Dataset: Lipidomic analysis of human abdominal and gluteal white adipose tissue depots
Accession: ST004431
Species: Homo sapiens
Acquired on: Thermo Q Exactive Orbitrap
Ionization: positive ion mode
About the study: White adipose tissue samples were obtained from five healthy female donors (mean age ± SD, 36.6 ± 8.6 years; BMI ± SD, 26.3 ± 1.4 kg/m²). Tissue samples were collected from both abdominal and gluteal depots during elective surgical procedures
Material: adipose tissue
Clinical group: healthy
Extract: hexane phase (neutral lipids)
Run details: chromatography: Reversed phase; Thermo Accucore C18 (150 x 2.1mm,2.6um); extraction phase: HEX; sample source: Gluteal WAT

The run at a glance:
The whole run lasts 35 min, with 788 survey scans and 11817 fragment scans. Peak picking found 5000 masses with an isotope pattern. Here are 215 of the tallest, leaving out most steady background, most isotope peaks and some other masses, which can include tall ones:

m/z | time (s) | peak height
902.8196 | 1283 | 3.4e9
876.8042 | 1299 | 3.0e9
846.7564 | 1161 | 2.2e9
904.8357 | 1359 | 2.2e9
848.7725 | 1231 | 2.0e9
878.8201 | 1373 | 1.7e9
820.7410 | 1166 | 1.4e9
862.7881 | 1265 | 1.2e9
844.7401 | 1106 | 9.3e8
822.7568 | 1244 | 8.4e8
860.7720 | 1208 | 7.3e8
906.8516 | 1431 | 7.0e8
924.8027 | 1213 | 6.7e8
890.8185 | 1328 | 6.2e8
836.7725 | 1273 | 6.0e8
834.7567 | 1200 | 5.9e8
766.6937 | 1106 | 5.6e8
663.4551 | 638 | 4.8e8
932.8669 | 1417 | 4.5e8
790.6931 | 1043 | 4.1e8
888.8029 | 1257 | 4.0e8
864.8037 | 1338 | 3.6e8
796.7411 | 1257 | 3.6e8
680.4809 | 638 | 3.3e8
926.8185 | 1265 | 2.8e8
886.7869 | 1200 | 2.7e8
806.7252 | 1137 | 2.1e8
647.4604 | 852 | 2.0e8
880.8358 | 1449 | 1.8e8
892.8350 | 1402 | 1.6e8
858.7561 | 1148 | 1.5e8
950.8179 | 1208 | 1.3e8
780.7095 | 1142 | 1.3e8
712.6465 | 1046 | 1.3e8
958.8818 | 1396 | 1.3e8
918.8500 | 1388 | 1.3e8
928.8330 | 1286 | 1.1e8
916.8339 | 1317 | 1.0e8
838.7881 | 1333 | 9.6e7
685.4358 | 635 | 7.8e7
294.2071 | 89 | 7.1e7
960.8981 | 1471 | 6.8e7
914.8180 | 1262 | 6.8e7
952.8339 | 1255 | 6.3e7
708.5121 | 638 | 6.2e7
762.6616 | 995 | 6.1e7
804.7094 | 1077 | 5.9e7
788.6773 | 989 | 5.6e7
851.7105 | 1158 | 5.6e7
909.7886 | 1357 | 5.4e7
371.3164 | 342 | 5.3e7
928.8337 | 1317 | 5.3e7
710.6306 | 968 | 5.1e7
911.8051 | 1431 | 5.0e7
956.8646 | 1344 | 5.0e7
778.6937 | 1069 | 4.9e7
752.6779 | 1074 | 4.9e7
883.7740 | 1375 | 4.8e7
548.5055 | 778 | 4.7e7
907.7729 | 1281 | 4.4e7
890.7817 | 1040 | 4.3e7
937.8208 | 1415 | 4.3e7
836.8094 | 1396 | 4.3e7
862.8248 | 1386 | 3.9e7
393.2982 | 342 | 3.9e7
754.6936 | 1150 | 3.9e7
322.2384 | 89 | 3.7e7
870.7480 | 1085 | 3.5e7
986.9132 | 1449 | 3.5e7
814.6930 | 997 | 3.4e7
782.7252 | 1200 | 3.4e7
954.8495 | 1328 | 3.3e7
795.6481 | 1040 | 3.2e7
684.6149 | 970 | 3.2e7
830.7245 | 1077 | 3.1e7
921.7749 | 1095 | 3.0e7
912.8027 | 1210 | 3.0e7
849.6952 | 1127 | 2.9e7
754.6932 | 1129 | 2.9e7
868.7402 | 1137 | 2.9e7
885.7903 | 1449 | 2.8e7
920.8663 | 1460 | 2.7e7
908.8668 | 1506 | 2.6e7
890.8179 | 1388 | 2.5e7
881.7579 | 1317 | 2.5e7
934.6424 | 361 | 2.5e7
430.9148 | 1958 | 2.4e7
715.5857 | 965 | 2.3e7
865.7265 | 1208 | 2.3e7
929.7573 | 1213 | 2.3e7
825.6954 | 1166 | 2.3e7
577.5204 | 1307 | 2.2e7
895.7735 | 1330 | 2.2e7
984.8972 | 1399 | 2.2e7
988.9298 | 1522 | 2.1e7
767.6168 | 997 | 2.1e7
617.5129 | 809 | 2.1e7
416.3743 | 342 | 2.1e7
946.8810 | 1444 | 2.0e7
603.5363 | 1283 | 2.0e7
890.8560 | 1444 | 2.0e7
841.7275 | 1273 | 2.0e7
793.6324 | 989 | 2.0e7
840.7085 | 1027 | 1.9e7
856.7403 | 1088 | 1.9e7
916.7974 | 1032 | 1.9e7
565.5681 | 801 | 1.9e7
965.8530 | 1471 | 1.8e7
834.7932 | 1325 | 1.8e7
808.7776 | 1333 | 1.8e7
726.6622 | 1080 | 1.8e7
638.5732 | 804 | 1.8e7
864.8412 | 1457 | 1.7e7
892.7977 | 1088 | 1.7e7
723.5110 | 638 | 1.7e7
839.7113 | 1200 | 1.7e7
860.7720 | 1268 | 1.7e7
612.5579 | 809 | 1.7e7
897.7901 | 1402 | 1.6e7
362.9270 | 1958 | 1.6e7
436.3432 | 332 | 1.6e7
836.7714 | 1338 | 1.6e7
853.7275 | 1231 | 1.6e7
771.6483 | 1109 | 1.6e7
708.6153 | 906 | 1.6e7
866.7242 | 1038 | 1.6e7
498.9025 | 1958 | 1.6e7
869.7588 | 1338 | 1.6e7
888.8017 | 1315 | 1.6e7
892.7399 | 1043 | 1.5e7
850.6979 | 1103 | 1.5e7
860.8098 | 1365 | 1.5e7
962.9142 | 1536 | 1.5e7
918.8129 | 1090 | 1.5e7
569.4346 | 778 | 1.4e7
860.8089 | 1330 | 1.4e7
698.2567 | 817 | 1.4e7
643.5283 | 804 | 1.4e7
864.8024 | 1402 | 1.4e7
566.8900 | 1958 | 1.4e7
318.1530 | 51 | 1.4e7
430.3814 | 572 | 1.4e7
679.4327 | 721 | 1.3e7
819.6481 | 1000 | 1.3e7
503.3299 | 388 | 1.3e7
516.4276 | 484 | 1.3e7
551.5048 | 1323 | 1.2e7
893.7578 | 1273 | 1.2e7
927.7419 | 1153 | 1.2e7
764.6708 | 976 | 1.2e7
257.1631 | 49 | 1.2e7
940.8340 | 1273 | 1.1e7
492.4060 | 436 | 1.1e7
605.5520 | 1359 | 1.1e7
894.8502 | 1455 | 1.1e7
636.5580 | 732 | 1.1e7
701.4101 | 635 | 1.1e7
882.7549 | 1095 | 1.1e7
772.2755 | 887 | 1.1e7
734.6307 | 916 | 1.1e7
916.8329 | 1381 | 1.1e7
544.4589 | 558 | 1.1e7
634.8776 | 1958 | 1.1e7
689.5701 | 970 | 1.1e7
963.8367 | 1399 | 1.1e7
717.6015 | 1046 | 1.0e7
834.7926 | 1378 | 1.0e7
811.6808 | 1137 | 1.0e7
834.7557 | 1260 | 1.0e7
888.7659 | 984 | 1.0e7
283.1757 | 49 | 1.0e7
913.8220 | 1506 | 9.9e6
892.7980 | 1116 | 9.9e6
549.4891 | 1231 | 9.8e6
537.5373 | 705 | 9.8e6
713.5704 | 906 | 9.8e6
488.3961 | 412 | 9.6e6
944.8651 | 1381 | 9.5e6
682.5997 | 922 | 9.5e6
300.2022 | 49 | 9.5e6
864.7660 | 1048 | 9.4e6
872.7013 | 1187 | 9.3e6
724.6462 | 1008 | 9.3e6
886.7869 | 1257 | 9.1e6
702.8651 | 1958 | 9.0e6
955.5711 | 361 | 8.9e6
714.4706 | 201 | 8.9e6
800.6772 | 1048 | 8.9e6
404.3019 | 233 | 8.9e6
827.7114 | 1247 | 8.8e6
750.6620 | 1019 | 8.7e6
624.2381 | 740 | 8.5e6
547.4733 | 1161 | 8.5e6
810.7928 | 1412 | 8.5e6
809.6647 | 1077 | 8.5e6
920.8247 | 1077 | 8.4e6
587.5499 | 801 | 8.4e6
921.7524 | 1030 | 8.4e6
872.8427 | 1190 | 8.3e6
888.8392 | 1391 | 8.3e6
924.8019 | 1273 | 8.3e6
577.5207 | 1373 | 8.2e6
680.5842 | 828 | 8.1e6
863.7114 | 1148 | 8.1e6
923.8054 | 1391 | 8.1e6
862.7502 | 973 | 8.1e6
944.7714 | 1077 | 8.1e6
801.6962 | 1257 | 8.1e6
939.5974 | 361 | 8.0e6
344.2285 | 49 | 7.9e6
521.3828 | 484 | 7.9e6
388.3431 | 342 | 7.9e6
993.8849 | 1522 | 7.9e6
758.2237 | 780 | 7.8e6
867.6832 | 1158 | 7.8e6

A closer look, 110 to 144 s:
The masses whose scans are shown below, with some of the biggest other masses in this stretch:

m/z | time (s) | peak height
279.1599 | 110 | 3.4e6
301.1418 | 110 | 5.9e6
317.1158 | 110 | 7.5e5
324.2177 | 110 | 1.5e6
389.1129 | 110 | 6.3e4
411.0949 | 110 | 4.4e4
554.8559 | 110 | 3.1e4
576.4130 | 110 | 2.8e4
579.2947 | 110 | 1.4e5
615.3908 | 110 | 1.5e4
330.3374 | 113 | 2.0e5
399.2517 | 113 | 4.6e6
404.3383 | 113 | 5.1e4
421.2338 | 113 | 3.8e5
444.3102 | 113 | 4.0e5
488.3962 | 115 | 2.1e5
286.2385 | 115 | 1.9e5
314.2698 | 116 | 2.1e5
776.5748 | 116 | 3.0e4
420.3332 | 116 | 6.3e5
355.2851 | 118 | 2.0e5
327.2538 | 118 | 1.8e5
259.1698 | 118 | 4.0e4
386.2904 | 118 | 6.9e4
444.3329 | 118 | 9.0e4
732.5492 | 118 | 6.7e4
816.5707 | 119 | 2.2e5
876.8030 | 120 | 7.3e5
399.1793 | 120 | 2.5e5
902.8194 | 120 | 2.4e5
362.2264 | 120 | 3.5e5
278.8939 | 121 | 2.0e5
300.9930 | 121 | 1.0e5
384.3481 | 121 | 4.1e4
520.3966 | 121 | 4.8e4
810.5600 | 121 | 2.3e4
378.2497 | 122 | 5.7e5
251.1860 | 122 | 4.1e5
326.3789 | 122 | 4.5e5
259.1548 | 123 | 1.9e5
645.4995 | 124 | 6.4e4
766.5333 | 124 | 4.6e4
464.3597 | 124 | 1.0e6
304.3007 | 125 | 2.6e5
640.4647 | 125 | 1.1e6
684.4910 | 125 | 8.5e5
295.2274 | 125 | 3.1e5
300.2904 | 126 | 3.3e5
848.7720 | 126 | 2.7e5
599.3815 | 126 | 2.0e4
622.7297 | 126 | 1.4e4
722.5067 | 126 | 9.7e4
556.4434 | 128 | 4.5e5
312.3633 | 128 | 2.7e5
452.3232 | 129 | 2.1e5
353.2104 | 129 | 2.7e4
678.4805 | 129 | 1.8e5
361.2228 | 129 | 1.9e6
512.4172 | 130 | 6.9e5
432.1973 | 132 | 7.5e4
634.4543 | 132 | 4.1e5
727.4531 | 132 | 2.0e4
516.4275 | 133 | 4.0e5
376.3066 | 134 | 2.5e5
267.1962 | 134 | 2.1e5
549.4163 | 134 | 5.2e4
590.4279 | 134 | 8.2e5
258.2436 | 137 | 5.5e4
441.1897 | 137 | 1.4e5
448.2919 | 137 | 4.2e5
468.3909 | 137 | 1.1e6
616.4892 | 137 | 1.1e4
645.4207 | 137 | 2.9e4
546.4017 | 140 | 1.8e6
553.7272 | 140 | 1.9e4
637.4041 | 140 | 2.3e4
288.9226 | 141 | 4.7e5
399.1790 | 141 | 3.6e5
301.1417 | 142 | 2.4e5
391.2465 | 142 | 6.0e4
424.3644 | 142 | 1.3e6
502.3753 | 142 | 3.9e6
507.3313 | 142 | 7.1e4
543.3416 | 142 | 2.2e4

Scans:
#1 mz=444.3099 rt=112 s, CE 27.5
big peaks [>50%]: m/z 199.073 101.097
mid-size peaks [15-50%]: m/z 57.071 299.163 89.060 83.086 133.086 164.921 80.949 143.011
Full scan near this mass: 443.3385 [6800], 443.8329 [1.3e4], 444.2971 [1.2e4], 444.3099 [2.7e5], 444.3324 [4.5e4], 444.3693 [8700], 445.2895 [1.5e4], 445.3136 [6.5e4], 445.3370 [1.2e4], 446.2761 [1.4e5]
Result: Small ions: 133.086 C6H13O3+, 101.097 C6H13O+, 89.060 C4H9O2+, 83.086 C6H11+, 57.071 C4H9+. Commonly read as 133.086 (polyethylene glycol unit), 89.060 (polyethylene glycol unit), though other structures fit.

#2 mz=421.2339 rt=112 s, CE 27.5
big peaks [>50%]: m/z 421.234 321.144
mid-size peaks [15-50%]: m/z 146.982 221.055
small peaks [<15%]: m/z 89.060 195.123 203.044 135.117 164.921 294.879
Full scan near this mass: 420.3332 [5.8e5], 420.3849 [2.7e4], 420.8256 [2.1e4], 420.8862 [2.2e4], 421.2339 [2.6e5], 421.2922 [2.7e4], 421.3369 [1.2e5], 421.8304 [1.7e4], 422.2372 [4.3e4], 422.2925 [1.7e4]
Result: [M+Na]+ of C18H39O7P; best candidate, uncertain: Tri(butoxyethyl)phosphate, CCCCOCCOP(=O)(OCCOCCCC)OCCOCCCC. Class: Organic phosphoric acids and derivatives.
Peak formulas, by exact mass:
- 89.060 C4H9O2+
- 146.982 C2H5NaO4P+
- 221.055 C6H15NaO5P+
- 321.144 C12H27NaO6P+
- 421.234 C18H39NaO7P+ precursor
Possible structures for C18H39O7P [M+Na]+ (probability):
- Tri(butoxyethyl)phosphate, CCCCOCCOP(=O)(OCCOCCCC)OCCOCCCC 64%
- other 36%

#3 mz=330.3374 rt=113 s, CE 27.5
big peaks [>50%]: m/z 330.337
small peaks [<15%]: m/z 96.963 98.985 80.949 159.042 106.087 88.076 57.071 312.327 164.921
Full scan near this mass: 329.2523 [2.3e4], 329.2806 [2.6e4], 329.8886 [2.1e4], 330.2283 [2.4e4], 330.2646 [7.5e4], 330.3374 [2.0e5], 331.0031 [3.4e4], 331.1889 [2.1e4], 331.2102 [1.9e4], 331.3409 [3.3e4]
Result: Ion formula C20H44NO2+; adduct and structure open.

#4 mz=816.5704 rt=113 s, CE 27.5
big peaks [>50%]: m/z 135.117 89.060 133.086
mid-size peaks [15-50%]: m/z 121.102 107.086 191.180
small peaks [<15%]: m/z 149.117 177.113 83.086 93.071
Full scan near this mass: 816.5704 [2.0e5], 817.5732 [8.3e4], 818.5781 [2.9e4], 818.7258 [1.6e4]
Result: Tentative composition C40H82NO15+. This spectrum alone may not be enough to confirm it.
Peak formulas, by exact mass:
- 83.086 C6H11+
- 89.060 C4H9O2+
- 93.071 C7H9+
- 107.086 C8H11+
- 133.086 C6H13O3+
- 177.113 C8H17O4+
- 191.180 C14H23+
Possible structures for C40H78O15 [M+NH4]+ (probability):
- CCCCCCCC(=O)OCCOCCOCCOCCOCCOCCOCCOCCOCCOCCOCCOCCOC(=O)CCCCCCC 31%
- CCCCCCCCCC(=O)OCCOCCOCCOCCOCCOCCOCCOCCOCCOCCOCCOCCOC(=O)CCCCC 8%
- CCCCC(CC)C(=O)OCCOCCOCCOCCOCCOCCOCCOCCOCCOCCOCCOCCOC(=O)C(CC)CCCC 8%
- CCCCCCCC(=O)OCCOCCOCCOCCOCCOCCOCCOCCOCCOCCOCCOCCOC(=O)C(CC)CCCC 6%
- other 47%

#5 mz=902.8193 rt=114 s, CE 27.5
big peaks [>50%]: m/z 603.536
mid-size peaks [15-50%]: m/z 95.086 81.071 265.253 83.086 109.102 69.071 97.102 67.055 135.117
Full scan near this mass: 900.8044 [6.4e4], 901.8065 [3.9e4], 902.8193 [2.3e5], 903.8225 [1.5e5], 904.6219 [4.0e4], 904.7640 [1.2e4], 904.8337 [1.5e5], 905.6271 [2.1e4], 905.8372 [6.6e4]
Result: triacylglycerol; TG 54:3; C57H104O6; [M+NH4]+. Only the total of carbons and double bonds is known.
Peak formulas, by exact mass:
- 67.055 C5H7+
- 69.071 C5H9+
- 81.071 C6H9+
- 83.086 C6H11+
- 95.086 C7H11+
- 97.102 C7H13+
- 109.102 C8H13+
- 265.253 C18H33O+
- 603.536 C39H71O4+

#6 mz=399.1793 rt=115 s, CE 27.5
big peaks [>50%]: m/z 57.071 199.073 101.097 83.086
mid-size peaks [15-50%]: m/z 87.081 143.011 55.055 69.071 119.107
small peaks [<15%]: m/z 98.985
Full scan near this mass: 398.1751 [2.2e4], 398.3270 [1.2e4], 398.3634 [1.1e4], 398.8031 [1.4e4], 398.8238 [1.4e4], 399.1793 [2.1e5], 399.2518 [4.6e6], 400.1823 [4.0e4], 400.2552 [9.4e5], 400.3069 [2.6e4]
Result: [M+K]+ of C18H32O7; best candidate, uncertain: Tributyl citrate, CCCCOC(=O)CC(O)(CC(=O)OCCCC)C(=O)OCCCC. This ion alone may not settle the call. The spectrum may be mixed.
Peak formulas, by exact mass:
- 55.055 C4H7+
- 57.071 C4H9+
- 69.071 C5H9+
- 83.086 C6H11+
- 87.081 C5H11O+
- 98.985 C2H4KO2+
- 101.097 C6H13O+
- 119.107 C6H15O2+
- 143.011 C4H8KO3+
- 199.073 C8H16KO3+

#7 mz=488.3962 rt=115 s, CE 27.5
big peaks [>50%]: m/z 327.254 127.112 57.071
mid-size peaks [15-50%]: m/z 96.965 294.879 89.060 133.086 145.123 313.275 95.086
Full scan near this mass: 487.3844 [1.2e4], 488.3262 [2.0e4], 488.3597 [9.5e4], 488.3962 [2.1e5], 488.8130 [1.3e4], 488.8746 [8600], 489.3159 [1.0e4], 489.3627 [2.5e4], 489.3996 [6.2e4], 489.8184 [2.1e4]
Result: Tentative composition C27H54NO6+.
Peak formulas, by exact mass:
- 57.071 C4H9+
- 95.086 C7H11+
- 127.112 C8H15O+
- 145.123 C8H17O2+
- 313.275 C19H37O3+
- 327.254 C19H35O4+

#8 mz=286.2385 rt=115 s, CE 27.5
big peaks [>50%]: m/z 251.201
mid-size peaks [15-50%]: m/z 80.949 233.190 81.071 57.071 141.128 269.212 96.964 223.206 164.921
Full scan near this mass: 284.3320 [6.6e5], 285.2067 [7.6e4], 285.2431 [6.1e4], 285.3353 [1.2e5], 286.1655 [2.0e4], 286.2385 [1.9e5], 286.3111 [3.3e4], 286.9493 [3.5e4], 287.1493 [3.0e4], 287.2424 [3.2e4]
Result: Ion C16H32NO3+, likely [M+NH4]+ of C16H28O3; structure open.
Peak formulas, by exact mass:
- 57.071 C4H9+
- 81.071 C6H9+
- 141.128 C9H17O+
- 223.206 C15H27O+
- 251.201 C16H27O2+
- 269.212 C16H29O3+

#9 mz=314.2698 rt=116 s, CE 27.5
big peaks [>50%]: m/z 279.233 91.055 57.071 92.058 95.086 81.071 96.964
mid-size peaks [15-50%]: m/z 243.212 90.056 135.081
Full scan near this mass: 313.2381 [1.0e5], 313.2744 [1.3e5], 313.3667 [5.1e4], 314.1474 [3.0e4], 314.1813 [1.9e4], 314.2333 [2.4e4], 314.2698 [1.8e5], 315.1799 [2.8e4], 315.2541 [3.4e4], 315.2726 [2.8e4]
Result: Ion formula C18H36NO3+; adduct and structure open.
Peak formulas, by exact mass:
- 57.071 C4H9+
- 81.071 C6H9+
- 91.055 C7H7+
- 95.086 C7H11+
- 135.081 C9H11O+
- 243.212 C18H27+
- 279.233 C18H31O2+

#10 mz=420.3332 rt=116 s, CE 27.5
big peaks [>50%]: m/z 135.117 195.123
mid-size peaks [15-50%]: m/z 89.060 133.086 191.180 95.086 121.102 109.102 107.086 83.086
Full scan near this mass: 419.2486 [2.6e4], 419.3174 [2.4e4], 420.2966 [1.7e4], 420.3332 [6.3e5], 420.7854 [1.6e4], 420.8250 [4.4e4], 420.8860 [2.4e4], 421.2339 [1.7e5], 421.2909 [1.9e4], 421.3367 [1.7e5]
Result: Ion C22H46NO6+, likely [M+NH4]+ of C22H42O6; structure open. A better scan would help confirm this.
Peak formulas, by exact mass:
- 83.086 C6H11+
- 95.086 C7H11+
- 107.086 C8H11+
- 109.102 C8H13+
- 191.180 C14H23+
- 195.123 C8H19O5+

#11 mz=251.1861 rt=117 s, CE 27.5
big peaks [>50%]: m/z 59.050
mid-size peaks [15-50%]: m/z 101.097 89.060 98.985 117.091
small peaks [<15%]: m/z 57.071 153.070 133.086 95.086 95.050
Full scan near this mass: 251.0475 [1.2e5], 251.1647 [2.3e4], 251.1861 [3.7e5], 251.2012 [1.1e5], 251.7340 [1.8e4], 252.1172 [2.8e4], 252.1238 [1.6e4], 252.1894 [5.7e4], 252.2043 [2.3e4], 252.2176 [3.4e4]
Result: Ion C12H27O5+, likely [M+H]+ of C12H26O5; structure open.
Peak formulas, by exact mass:
- 57.071 C4H9+
- 59.050 C3H7O+
- 89.060 C4H9O2+
- 95.050 C6H7O+
- 95.086 C7H11+
- 101.097 C6H13O+
- 117.091 C6H13O2+
- 133.086 C6H13O3+

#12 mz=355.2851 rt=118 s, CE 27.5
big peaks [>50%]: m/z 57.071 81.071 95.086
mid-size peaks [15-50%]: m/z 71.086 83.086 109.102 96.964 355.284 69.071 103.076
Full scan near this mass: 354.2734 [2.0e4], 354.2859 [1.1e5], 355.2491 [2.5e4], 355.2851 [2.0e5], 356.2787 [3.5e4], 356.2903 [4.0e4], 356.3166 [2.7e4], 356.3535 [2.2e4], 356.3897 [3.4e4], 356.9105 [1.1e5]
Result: Ion formula C21H39O4+; adduct and structure open.
Peak formulas, by exact mass:
- 57.071 C4H9+
- 69.071 C5H9+
- 71.086 C5H11+
- 81.071 C6H9+
- 83.086 C6H11+
- 95.086 C7H11+
- 103.076 C5H11O2+
- 109.102 C8H13+
- 355.284 C21H39O4+ precursor

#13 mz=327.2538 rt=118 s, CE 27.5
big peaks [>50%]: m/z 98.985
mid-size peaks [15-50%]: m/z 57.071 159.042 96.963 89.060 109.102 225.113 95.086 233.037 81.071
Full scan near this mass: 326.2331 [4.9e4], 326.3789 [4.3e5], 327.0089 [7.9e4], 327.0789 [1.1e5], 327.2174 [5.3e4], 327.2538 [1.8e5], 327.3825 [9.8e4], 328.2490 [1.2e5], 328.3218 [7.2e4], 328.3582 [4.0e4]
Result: Tentative composition C19H35O4+. May be an in-source fragment. The spectrum may be mixed.

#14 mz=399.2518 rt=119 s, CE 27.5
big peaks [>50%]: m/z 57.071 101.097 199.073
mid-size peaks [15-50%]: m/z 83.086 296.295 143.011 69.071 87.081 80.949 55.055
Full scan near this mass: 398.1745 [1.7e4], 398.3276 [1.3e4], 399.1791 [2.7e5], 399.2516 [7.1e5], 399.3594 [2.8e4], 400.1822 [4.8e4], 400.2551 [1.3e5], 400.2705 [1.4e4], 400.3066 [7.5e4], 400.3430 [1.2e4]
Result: Comes out with scan 2, and together they fit one molecule, C18H39O7P, as [M+Na]+ there and [M+H]+ here. Tentative: Tri(butoxyethyl)phosphate (C18H39O7P, [M+H]+), CCCCOCCOP(=O)(OCCOCCCC)OCCOCCCC, or a close isomer. (Organic phosphoric acids and derivatives).
Peak formulas, by exact mass:
- 55.055 C4H7+
- 57.071 C4H9+
- 83.086 C6H11+
- 101.097 C6H13O+
- 143.011 C2H8O5P+
- 199.073 C6H16O5P+

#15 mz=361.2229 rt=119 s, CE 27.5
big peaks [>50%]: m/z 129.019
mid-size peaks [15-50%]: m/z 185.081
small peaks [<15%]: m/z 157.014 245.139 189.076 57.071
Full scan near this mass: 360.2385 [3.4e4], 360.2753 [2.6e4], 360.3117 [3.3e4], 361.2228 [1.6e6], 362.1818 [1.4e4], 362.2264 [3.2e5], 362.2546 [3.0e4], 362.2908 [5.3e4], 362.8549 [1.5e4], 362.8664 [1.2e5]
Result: Putatively Tributyl citrate (C18H32O7, [M+H]+): C(CCC)OC(=O)CC(O)(CC(=O)OCCCC)C(=O)OCCCC. (Organic acids and derivatives / Carboxylic acids and derivatives).
Peak formulas, by exact mass:
- 57.071 C4H9+ (*CCCC)
- 129.019 C5H5O4+
- 157.014 C6H5O5+
- 185.081 C9H13O4+

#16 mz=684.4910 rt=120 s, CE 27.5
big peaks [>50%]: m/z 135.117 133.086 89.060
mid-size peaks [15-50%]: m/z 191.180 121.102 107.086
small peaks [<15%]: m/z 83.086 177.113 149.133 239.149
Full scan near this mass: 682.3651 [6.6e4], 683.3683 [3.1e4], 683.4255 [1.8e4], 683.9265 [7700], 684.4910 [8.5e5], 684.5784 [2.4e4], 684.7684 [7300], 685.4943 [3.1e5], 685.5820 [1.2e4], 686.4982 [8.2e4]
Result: Ion C34H70NO12+, likely [M+NH4]+ of C34H66O12; structure open.
Peak formulas, by exact mass:
- 83.086 C6H11+
- 89.060 C4H9O2+
- 107.086 C8H11+
- 133.086 C6H13O3+
- 177.113 C8H17O4+
- 191.180 C14H23+
- 239.149 C10H23O6+
Possible structures for C34H66O12 [M+NH4]+ (probability):
- CC(C)CC(C)(C#CC(C)(CC(C)C)OCCOCCOCCOCCOCCO)OCCOCCOCCOCCOCCO 35%
- other 65%

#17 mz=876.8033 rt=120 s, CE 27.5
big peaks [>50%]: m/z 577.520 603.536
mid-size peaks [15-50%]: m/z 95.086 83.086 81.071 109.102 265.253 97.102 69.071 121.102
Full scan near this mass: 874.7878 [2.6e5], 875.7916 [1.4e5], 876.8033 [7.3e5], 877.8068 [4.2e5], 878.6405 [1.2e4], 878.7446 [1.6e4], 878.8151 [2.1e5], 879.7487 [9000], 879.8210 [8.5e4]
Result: [M+NH4]+ of TG 52:2, C55H102O6 (rule-based lipid annotation). Only the total of carbons and double bonds is known.
Peak formulas, by exact mass:
- 69.071 C5H9+
- 81.071 C6H9+
- 83.086 C6H11+
- 95.086 C7H11+
- 97.102 C7H13+
- 109.102 C8H13+
- 265.253 C18H33O+
- 577.520 C37H69O4+
- 603.536 C39H71O4+

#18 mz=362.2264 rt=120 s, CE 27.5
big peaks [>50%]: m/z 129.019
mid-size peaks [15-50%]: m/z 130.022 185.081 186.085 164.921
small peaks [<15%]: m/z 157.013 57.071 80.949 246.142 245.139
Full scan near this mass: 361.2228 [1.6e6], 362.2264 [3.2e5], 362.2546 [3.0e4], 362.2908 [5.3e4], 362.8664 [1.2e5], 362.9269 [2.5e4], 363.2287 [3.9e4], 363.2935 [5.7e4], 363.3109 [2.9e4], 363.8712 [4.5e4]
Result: Likely Tributyl citrate, CCCCOC(=O)CC(O)(CC(=O)OCCCC)C(=O)OCCCC (C18H32O7, [M+H]+). What was isolated is the M+1 isotope of that ion.

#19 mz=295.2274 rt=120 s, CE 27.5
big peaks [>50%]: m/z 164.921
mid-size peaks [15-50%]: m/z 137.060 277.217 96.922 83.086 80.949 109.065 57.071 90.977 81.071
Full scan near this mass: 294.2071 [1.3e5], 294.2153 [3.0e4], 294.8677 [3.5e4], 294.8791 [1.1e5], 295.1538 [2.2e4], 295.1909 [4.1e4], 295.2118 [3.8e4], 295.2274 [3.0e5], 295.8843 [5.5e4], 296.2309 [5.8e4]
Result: Ion C18H31O3+, likely [M+H]+ of C18H30O3; structure open.

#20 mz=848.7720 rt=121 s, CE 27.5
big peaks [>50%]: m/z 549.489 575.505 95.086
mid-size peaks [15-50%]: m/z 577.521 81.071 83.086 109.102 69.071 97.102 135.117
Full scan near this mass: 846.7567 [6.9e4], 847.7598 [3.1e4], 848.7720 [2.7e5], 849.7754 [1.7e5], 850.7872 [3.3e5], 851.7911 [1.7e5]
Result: Level 3: TG 50:2 | C53H98O6 | [M+NH4]+.
Peak formulas, by exact mass:
- 69.071 C5H9+
- 81.071 C6H9+
- 83.086 C6H11+
- 95.086 C7H11+
- 97.102 C7H13+
- 109.102 C8H13+
- 549.489 C35H65O4+
- 575.505 C37H67O4+
- 577.521 C37H69O4+

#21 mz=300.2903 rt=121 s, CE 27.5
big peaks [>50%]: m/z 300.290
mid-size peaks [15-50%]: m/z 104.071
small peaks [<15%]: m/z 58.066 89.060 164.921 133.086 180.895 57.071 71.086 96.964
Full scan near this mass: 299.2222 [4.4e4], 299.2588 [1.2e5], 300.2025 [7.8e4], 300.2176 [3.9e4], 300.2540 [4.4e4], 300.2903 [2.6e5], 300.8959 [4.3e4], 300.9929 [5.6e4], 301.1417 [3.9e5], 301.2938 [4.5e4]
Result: Ion formula C18H38NO2+; adduct and structure open.
Peak formulas, by exact mass:
- 57.071 C4H9+
- 58.066 C3H8N+
- 71.086 C5H11+
- 104.071 C4H10NO2+
- 300.290 C18H38NO2+ precursor

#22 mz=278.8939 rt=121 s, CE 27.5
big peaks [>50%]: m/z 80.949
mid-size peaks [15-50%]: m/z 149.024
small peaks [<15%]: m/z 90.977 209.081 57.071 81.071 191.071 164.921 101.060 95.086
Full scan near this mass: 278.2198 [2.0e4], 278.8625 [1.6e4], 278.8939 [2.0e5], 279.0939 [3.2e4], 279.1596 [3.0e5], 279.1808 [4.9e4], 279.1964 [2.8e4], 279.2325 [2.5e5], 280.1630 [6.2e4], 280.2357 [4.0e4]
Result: Small ions: 57.071 C4H9+. The spectrum may be mixed.

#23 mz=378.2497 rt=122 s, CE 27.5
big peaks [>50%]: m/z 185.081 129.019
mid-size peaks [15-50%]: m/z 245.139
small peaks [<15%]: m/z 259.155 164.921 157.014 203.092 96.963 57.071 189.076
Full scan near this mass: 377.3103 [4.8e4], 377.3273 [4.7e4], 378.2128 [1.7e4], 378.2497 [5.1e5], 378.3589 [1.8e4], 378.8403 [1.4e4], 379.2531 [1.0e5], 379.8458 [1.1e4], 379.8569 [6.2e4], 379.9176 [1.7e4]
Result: Likely Tributyl citrate, CCCCOC(=O)CC(O)(CC(=O)OCCCC)C(=O)OCCCC (C18H32O7, [M+NH4]+). Class: Carboxylic acids and derivatives.
Peak formulas, by exact mass:
- 129.019 C5H5O4+
- 157.014 C6H5O5+
- 185.081 C9H13O4+
- 203.092 C9H15O5+
- 245.139 C12H21O5+ (*C(O)(CC(=O)OCCCC)C(=O)OCCCC)
- 259.155 C13H23O5+
Possible structures for C18H32O7 [M+NH4]+ (probability):
- Tributyl citrate, CCCCOC(=O)CC(O)(CC(=O)OCCCC)C(=O)OCCCC 72%
- tris(2-methylpropyl) 2-hydroxypropane-1,2,3-tricarboxylate, CC(C)COC(=O)CC(O)(CC(=O)OCC(C)C)C(=O)OCC(C)C 5%
- dibutyl 2-(1-butylperoxyethenyl)-2-hydroxybutanedioate, C=C(OOCCCC)C(O)(CC(=O)OCCCC)C(=O)OCCCC 3%
- other 20%

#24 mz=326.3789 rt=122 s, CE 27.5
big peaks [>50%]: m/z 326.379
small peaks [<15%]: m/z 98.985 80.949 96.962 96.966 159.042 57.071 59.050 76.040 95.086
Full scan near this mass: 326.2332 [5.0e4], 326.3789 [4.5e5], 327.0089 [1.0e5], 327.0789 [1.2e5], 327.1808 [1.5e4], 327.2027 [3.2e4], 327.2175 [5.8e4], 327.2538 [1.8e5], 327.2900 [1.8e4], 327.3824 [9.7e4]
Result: Tentative composition C22H48N+.

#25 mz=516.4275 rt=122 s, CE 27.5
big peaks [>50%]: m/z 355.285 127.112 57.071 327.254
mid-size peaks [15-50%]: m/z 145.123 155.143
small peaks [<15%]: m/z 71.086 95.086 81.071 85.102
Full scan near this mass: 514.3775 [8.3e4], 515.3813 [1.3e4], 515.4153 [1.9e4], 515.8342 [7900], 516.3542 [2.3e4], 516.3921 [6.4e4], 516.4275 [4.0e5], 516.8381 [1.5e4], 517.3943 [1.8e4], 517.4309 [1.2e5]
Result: Ion C29H58NO6+, likely [M+NH4]+ of C29H54O6; structure open. Class: Glycerolipids.
Peak formulas, by exact mass:
- 57.071 C4H9+
- 71.086 C5H11+
- 81.071 C6H9+
- 85.102 C6H13+
- 95.086 C7H11+
- 127.112 C8H15O+
- 145.123 C8H17O2+
- 155.143 C10H19O+
- 327.254 C19H35O4+
- 355.285 C21H39O4+

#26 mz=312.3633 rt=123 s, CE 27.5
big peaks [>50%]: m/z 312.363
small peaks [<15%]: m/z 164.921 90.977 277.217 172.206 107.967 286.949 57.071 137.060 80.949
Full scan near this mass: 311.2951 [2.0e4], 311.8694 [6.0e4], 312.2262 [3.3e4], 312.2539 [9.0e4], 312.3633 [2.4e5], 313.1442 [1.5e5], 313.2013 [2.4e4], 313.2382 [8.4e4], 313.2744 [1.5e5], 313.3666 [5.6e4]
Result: Small ions: 172.206 C11H26N+, 57.071 C4H9+. The spectrum may be mixed.

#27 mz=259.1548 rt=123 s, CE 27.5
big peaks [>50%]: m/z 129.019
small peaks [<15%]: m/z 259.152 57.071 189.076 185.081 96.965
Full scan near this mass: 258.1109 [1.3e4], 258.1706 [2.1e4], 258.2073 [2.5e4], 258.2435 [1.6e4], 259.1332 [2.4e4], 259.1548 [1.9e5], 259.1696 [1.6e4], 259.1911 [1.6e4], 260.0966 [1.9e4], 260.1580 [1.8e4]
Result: Ion C13H23O5+, likely [M+H]+ of C13H22O5; structure open. Class: Keto acids and derivatives.
Peak formulas, by exact mass:
- 57.071 C4H9+
- 129.019 C5H5O4+
- 189.076 C8H13O5+
- 259.152 C13H23O5+ precursor
Possible structures for C13H22O5 [M+H]+ (probability):
- bis(2-methylpropyl) 3-oxopentanedioate, CC(C)COC(=O)CC(=O)CC(=O)OCC(C)C 9%
- dibutyl 3-oxopentanedioate, CCCCOC(=O)CC(=O)CC(=O)OCCCC 8%
- dibutyl 2-acetylpropanedioate, CCCCOC(=O)C(C(C)=O)C(=O)OCCCC 6%
- bis(2-methylpropyl) 2-acetylpropanedioate, CC(=O)C(C(=O)OCC(C)C)C(=O)OCC(C)C 5%
- other 72%

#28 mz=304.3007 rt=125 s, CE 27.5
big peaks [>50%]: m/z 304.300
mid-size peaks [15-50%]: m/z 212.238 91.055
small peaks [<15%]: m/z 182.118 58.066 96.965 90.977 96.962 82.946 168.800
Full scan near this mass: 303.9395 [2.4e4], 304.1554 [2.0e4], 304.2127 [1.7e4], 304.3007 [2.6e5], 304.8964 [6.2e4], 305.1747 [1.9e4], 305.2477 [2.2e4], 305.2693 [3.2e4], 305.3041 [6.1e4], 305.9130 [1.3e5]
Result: [M]+ of C21H38N: Benzododecinium, CCCCCCCCCCCC[N+](C)(C)Cc1ccccc1, or an isomer much like it. Class: Benzene and substituted derivatives.
Peak formulas, by exact mass:
- 58.066 C3H8N+
- 91.055 C7H7+
- 212.238 C14H30N+
- 304.300 C21H38N+ precursor

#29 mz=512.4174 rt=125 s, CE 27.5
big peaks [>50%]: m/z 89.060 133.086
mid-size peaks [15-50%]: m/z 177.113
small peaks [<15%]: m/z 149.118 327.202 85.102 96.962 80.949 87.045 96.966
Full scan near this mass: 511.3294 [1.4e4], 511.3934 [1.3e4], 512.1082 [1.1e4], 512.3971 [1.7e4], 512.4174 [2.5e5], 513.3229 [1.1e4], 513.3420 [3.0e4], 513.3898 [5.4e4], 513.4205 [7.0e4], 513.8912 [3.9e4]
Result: Ion C26H58NO8+, likely [M+NH4]+ of C26H54O8; structure open. Class: Organooxygen compounds.
Peak formulas, by exact mass:
- 85.102 C6H13+
- 87.045 C4H7O2+
- 89.060 C4H9O2+
- 133.086 C6H13O3+
- 177.113 C8H17O4+
Possible structures for C26H54O8 [M+NH4]+ (probability):
- Dodecylheptaglycol, CCCCCCCCCCCCOCCOCCOCCOCCOCCOCCOCCO 17%
- CCCCCCCCCCC(C)OCCOCCOCCOCCOCCOCCOCCO (in silico) 4%
- other 79%

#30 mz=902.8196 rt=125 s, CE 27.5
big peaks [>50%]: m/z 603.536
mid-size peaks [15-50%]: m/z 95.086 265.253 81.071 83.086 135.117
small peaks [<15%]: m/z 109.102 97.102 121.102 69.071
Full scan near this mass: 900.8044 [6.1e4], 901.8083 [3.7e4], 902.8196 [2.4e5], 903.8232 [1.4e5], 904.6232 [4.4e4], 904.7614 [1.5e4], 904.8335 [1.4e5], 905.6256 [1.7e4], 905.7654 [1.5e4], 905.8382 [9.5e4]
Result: [M+NH4]+ of TG 54:3, C57H104O6 (rule-based lipid annotation). Only the total of carbons and double bonds is known.
Peak formulas, by exact mass:
- 69.071 C5H9+
- 81.071 C6H9+
- 83.086 C6H11+
- 95.086 C7H11+
- 97.102 C7H13+
- 109.102 C8H13+
- 265.253 C18H33O+
- 603.536 C39H71O4+

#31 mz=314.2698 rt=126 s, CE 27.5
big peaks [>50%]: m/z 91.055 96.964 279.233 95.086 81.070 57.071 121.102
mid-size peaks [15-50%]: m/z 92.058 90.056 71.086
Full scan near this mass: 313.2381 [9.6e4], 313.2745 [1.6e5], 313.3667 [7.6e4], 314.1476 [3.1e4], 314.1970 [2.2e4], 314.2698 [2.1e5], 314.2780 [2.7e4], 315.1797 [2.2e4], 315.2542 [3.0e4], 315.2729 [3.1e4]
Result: Ion formula C18H36NO3+; adduct and structure open.
Peak formulas, by exact mass:
- 57.071 C4H9+
- 71.086 C5H11+
- 81.070 C6H9+
- 91.055 C7H7+
- 95.086 C7H11+
- 279.233 C18H31O2+

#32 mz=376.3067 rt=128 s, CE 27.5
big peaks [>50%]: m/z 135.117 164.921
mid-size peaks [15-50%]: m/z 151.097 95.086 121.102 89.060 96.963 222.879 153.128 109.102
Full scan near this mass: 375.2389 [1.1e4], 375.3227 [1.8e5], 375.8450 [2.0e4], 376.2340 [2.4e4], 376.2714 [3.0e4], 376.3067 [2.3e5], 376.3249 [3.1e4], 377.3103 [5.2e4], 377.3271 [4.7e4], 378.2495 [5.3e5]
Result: Tentative composition C20H42NO5+.
Peak formulas, by exact mass:
- 95.086 C7H11+
- 109.102 C8H13+
- 151.097 C6H15O4+
- 153.128 C10H17O+

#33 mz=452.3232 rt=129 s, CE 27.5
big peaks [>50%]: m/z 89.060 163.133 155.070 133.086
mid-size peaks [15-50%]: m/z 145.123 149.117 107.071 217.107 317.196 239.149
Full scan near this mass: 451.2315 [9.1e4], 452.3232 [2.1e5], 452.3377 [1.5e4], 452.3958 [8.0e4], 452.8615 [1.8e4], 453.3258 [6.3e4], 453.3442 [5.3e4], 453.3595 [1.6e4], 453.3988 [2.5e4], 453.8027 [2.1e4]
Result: Likely Bis[2-(2-butoxyethoxy)ethyl] hexandioate, CCCCOCCOCCOC(=O)CCCCC(=O)OCCOCCOCCCC (C22H42O8, [M+NH4]+).
Peak formulas, by exact mass:
- 89.060 C4H9O2+
- 107.071 C4H11O3+
- 133.086 C6H13O3+
- 145.123 C8H17O2+ (*CCOCCOCCCC)
- 155.070 C8H11O3+
- 163.133 C8H19O3+ (*OCCOCCOCCCC)
- 217.107 C10H17O5+
- 239.149 C10H23O6+
Possible structures for C22H42O8 [M+NH4]+ (probability):
- Bis[2-(2-butoxyethoxy)ethyl] hexandioate, CCCCOCCOCCOC(=O)CCCCC(=O)OCCOCCOCCCC 72%
- other 28%

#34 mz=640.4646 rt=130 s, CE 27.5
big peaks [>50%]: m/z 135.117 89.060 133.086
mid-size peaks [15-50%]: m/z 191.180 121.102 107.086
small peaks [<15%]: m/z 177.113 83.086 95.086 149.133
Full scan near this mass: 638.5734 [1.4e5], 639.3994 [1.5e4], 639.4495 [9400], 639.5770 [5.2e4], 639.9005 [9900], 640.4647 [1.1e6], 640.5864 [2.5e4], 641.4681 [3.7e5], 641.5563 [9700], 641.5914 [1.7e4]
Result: Tentative composition C32H66NO11+. This spectrum alone may not be enough to confirm it.
Peak formulas, by exact mass:
- 83.086 C6H11+
- 89.060 C4H9O2+
- 95.086 C7H11+
- 107.086 C8H11+
- 133.086 C6H13O3+
- 177.113 C8H17O4+
- 191.180 C14H23+

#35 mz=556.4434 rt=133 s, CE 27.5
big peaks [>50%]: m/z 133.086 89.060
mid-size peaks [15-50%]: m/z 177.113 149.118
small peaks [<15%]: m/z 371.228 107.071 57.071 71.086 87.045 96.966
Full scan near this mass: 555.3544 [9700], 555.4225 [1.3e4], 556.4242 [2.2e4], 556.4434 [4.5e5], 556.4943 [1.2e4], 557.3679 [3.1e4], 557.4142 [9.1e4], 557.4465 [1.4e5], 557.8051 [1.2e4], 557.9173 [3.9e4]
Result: Tentatively Octaethylene glycol monododecyl ether, CCCCCCCCCCCCOCCOCCOCCOCCOCCOCCOCCOCCO or a related isomer (C28H58O9, [M+NH4]+). Class: Organooxygen compounds.
Peak formulas, by exact mass:
- 57.071 C4H9+
- 71.086 C5H11+
- 87.045 C4H7O2+
- 89.060 C4H9O2+
- 107.071 C4H11O3+
- 133.086 C6H13O3+
- 177.113 C8H17O4+
- 371.228 C16H35O9+

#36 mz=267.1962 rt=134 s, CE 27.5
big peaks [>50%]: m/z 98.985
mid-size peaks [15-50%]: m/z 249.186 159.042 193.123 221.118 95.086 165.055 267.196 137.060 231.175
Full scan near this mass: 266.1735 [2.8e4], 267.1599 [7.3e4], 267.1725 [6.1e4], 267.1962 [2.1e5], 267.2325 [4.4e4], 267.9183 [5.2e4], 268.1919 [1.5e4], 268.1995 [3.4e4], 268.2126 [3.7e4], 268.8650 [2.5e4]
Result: Ion formula C16H27O3+; adduct and structure open.
Peak formulas, by exact mass:
- 95.086 C7H11+
- 137.060 C8H9O2+
- 193.123 C12H17O2+
- 231.175 C16H23O+
- 249.186 C16H25O2+
- 267.196 C16H27O3+ precursor

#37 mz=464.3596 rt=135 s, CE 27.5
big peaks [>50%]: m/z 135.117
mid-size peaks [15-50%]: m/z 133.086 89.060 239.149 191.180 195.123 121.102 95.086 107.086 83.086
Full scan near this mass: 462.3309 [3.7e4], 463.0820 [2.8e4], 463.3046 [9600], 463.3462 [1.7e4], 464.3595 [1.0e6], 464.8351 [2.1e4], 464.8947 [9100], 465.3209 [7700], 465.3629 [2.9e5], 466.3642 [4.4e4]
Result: Tentative composition C24H50NO7+. This spectrum alone may not be enough to confirm it.
Peak formulas, by exact mass:
- 83.086 C6H11+
- 95.086 C7H11+
- 107.086 C8H11+
- 191.180 C14H23+
- 195.123 C8H19O5+
- 239.149 C10H23O6+
Possible structures for C24H46O7 [M+NH4]+ (probability):
- Tetraethylene glycol di(2-ethylhexanoate), CCCCC(CC)C(=O)OCCOCCOCCOCCOC(=O)C(CC)CCCC 48%
- 2-[2-[2-(2-octanoyloxyethoxy)ethoxy]ethoxy]ethyl octanoate, CCCCCCCC(=O)OCCOCCOCCOCCOC(=O)CCCCCCC 3%
- other 49%

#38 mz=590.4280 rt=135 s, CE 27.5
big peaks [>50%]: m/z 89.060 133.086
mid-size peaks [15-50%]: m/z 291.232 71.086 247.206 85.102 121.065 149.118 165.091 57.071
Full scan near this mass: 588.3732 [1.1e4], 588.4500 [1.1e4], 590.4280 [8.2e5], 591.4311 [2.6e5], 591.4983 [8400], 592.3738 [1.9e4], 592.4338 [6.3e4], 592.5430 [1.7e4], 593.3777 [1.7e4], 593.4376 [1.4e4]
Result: Tentatively CCCCCCCCCc1ccc(OCCOCCOCCOCCOCCOCCOCCOCCO)cc1 or a related isomer (C31H56O9, [M+NH4]+). Class: Phenol ethers.
Peak formulas, by exact mass:
- 57.071 C4H9+
- 71.086 C5H11+
- 85.102 C6H13+
- 121.065 C8H9O+
- 165.091 C10H13O2+
- 247.206 C17H27O+
- 291.232 C19H31O2+
Possible structures for C31H56O9 [M+NH4]+ (probability):
- CCCCCCCCCc1ccc(OCCOCCOCCOCCOCCOCCOCCOCCO)cc1 42%
- CCCCCCC(C)(C)c1ccc(OCCOCCOCCOCCOCCOCCOCCOCCO)cc1 7%
- CCC(C)CCC(CC)c1ccc(OCCOCCOCCOCCOCCOCCOCCOCCO)cc1 3%
- other 48%

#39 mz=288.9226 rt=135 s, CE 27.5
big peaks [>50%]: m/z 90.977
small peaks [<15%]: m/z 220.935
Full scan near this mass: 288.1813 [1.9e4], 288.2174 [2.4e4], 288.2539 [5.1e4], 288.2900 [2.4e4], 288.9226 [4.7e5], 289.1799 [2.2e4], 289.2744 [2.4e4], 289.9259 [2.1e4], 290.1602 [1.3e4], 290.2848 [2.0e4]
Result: Reads as inorganic or metal-containing ion. A better scan would help confirm this.

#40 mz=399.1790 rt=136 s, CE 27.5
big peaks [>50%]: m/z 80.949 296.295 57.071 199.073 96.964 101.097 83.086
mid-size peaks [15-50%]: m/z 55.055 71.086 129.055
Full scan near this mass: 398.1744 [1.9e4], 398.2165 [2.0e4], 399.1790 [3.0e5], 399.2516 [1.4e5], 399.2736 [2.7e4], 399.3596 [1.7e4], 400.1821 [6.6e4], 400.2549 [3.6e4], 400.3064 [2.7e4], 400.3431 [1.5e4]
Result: Ion formula C18H32KO7+; adduct and structure open. Class: Carboxylic acids and derivatives. This ion alone may not settle the call.
Peak formulas, by exact mass:
- 55.055 C4H7+
- 57.071 C4H9+
- 71.086 C5H11+
- 83.086 C6H11+
- 101.097 C6H13O+
- 129.055 C6H9O3+
- 199.073 C8H16KO3+

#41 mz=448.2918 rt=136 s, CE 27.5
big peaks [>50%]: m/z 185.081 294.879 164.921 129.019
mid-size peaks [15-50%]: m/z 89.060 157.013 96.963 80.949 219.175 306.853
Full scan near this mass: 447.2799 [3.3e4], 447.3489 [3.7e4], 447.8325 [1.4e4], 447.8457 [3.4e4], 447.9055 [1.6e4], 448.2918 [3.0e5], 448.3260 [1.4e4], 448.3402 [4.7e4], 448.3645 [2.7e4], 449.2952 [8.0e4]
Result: Tentative composition C22H42NO8+. Much of the strong signal is not assigned to this ion.

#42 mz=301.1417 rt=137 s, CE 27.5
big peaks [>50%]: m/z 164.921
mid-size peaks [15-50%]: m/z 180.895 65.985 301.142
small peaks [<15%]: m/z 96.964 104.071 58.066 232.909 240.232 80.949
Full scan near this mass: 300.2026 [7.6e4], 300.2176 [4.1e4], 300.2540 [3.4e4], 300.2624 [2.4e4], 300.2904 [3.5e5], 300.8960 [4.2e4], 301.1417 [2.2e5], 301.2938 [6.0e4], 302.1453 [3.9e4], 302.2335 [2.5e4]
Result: Ion formula C16H22NaO4+; adduct and structure open. This ion alone may not settle the call. Much of the strong signal is not assigned to this ion.

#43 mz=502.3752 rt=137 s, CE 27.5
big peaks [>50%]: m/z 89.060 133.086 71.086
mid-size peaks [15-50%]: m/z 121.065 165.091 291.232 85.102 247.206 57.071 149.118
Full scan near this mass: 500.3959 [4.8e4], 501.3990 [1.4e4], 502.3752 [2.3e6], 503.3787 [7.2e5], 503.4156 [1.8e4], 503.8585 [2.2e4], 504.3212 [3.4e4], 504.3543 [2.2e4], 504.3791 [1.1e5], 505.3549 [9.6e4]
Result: Ion formula C27H52NO7+; adduct and structure open.
Peak formulas, by exact mass:
- 57.071 C4H9+
- 71.086 C5H11+
- 85.102 C6H13+
- 121.065 C8H9O+
- 165.091 C10H13O2+
- 247.206 C17H27O+

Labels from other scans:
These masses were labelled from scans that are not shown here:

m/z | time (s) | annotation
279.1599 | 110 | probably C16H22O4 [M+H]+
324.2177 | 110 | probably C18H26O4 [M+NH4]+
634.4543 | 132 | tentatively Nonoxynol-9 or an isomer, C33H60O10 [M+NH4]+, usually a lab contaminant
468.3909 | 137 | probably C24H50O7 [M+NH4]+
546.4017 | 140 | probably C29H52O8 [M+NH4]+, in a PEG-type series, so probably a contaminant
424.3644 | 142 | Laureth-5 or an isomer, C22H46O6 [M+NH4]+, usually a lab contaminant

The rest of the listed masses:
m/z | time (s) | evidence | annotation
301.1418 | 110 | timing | probably [M+Na]+ of the molecule that gives 279.1599 (C16H22O4)
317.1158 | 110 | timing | probably [M+K]+ of the molecule that gives 279.1599 (C16H22O4)
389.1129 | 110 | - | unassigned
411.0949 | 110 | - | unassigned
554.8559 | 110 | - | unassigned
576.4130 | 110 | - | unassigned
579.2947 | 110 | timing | probably [2M+Na]+ of the molecule that gives 279.1599 (C16H22O4)
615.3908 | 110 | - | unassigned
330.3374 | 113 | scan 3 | probably C20H44NO2+
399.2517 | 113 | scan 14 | tentatively Tri(butoxyethyl)phosphate or an isomer, C18H39O7P [M+H]+, usually a lab contaminant
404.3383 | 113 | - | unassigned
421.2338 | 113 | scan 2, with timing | probably [M+Na]+ of the molecule that gives 399.2517 (tentatively Tri(butoxyethyl)phosphate or an isomer), usually a lab contaminant
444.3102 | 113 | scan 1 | unassigned
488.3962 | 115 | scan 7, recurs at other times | tentatively C27H54NO6+ (perhaps background, or a peak's tail)
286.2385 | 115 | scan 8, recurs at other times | probably C16H28O3 [M+NH4]+ (perhaps background, or a peak's tail)
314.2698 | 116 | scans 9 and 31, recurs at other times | C18H36NO3+ (perhaps background, or a peak's tail)
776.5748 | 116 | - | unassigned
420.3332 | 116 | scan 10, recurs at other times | probably C22H42O6 [M+NH4]+ (perhaps background, or a peak's tail)
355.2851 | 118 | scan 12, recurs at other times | C21H39O4+ (perhaps background, or a peak's tail)
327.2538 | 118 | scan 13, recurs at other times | tentatively C19H35O4+ (the spectrum may be mixed) (perhaps background, or a peak's tail)
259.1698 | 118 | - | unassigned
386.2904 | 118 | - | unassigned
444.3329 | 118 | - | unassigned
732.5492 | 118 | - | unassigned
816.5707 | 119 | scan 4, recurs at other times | tentatively C40H82NO15+ (perhaps background, or a peak's tail)
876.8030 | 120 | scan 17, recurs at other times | TG 52:2, C55H102O6 [M+NH4]+ (perhaps background, or a peak's tail)
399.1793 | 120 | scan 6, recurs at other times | tentatively Tributyl citrate, C18H32O7 [M+K]+ (the spectrum may be mixed), usually a lab contaminant (perhaps background, or a peak's tail)
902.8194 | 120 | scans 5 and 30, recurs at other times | TG 54:3, C57H104O6 [M+NH4]+ (perhaps background, or a peak's tail)
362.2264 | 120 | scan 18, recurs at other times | perhaps an isotope peak of C18H33O7+ (perhaps background, or a peak's tail)
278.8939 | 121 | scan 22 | unassigned
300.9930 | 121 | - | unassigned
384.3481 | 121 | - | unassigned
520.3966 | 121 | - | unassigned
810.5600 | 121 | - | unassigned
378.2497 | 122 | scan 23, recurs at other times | likely Tributyl citrate, C18H32O7 [M+NH4]+, usually a lab contaminant (perhaps background, or a peak's tail)
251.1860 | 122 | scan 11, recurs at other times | probably C12H26O5 [M+H]+ (perhaps background, or a peak's tail)
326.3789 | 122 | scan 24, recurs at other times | tentatively C22H48N+ (perhaps background, or a peak's tail)
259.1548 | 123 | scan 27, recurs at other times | probably C13H22O5 [M+H]+ (perhaps background, or a peak's tail)
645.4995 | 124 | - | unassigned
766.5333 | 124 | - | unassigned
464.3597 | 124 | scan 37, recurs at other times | tentatively C24H50NO7+ (perhaps background, or a peak's tail)
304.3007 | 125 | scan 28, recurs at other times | Benzododecinium or an isomer, C21H38N [M]+, usually a lab contaminant (perhaps background, or a peak's tail)
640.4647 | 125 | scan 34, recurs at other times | tentatively C32H66NO11+ (perhaps background, or a peak's tail)
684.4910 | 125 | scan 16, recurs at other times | probably C34H66O12 [M+NH4]+ (perhaps background, or a peak's tail)
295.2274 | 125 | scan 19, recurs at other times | probably C18H30O3 [M+H]+ (perhaps background, or a peak's tail)
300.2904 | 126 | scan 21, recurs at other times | C18H38NO2+ (perhaps background, or a peak's tail)
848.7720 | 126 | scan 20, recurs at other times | TG 50:2, C53H98O6 [M+NH4]+ (perhaps background, or a peak's tail)
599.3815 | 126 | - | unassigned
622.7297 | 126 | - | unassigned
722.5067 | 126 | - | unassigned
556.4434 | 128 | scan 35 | tentatively Octaethylene glycol monododecyl ether or an isomer, C28H58O9 [M+NH4]+, usually a lab contaminant
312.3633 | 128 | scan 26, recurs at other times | unassigned (perhaps background, or a peak's tail)
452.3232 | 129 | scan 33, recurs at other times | likely Bis[2-(2-butoxyethoxy)ethyl] hexandioate, C22H42O8 [M+NH4]+, usually a lab contaminant (perhaps background, or a peak's tail)
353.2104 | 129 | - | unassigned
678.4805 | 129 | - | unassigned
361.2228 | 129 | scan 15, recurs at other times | putatively Tributyl citrate, C18H32O7 [M+H]+, usually a lab contaminant (perhaps background, or a peak's tail)
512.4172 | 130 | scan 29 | probably C26H54O8 [M+NH4]+
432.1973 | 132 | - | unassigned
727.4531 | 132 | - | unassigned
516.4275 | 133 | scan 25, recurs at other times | probably C29H54O6 [M+NH4]+ (perhaps background, or a peak's tail)
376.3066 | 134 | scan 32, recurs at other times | tentatively C20H42NO5+ (perhaps background, or a peak's tail)
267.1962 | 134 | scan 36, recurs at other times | C16H27O3+ (perhaps background, or a peak's tail)
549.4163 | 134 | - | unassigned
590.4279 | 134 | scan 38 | tentatively CCCCCCCCCc1ccc(OCCOCCOCCOCCOCCOCCOCCOCCO)cc1 or an isomer, C31H56O9 [M+NH4]+, usually a lab contaminant
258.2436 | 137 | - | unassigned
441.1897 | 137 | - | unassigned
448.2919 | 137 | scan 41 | tentatively C22H42NO8+ (the spectrum may be mixed)
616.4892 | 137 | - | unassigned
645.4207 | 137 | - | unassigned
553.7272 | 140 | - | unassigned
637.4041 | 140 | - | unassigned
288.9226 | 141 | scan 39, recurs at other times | probably an inorganic or metal-containing ion (perhaps background, or a peak's tail)
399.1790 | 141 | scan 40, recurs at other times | probably C18H32KO7+ (perhaps background, or a peak's tail)
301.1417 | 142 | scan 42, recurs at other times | probably C16H22NaO4+ (the spectrum may be mixed) (perhaps background, or a peak's tail)
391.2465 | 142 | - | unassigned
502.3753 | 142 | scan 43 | C27H52NO7+, in a PEG-type series, so probably a contaminant
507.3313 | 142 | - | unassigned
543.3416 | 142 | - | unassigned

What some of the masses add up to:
- At 110 s, 4 masses probably come from one molecule, C16H22O4: 279.1599 [M+H]+, 301.1418 [M+Na]+, 317.1158 [M+K]+ and 579.2947 [2M+Na]+.
- At 113 s, 2 masses probably come from one molecule, tentatively Tri(butoxyethyl)phosphate or an isomer (C18H39O7P), usually a lab contaminant: 399.2517 [M+H]+ and 421.2338 [M+Na]+.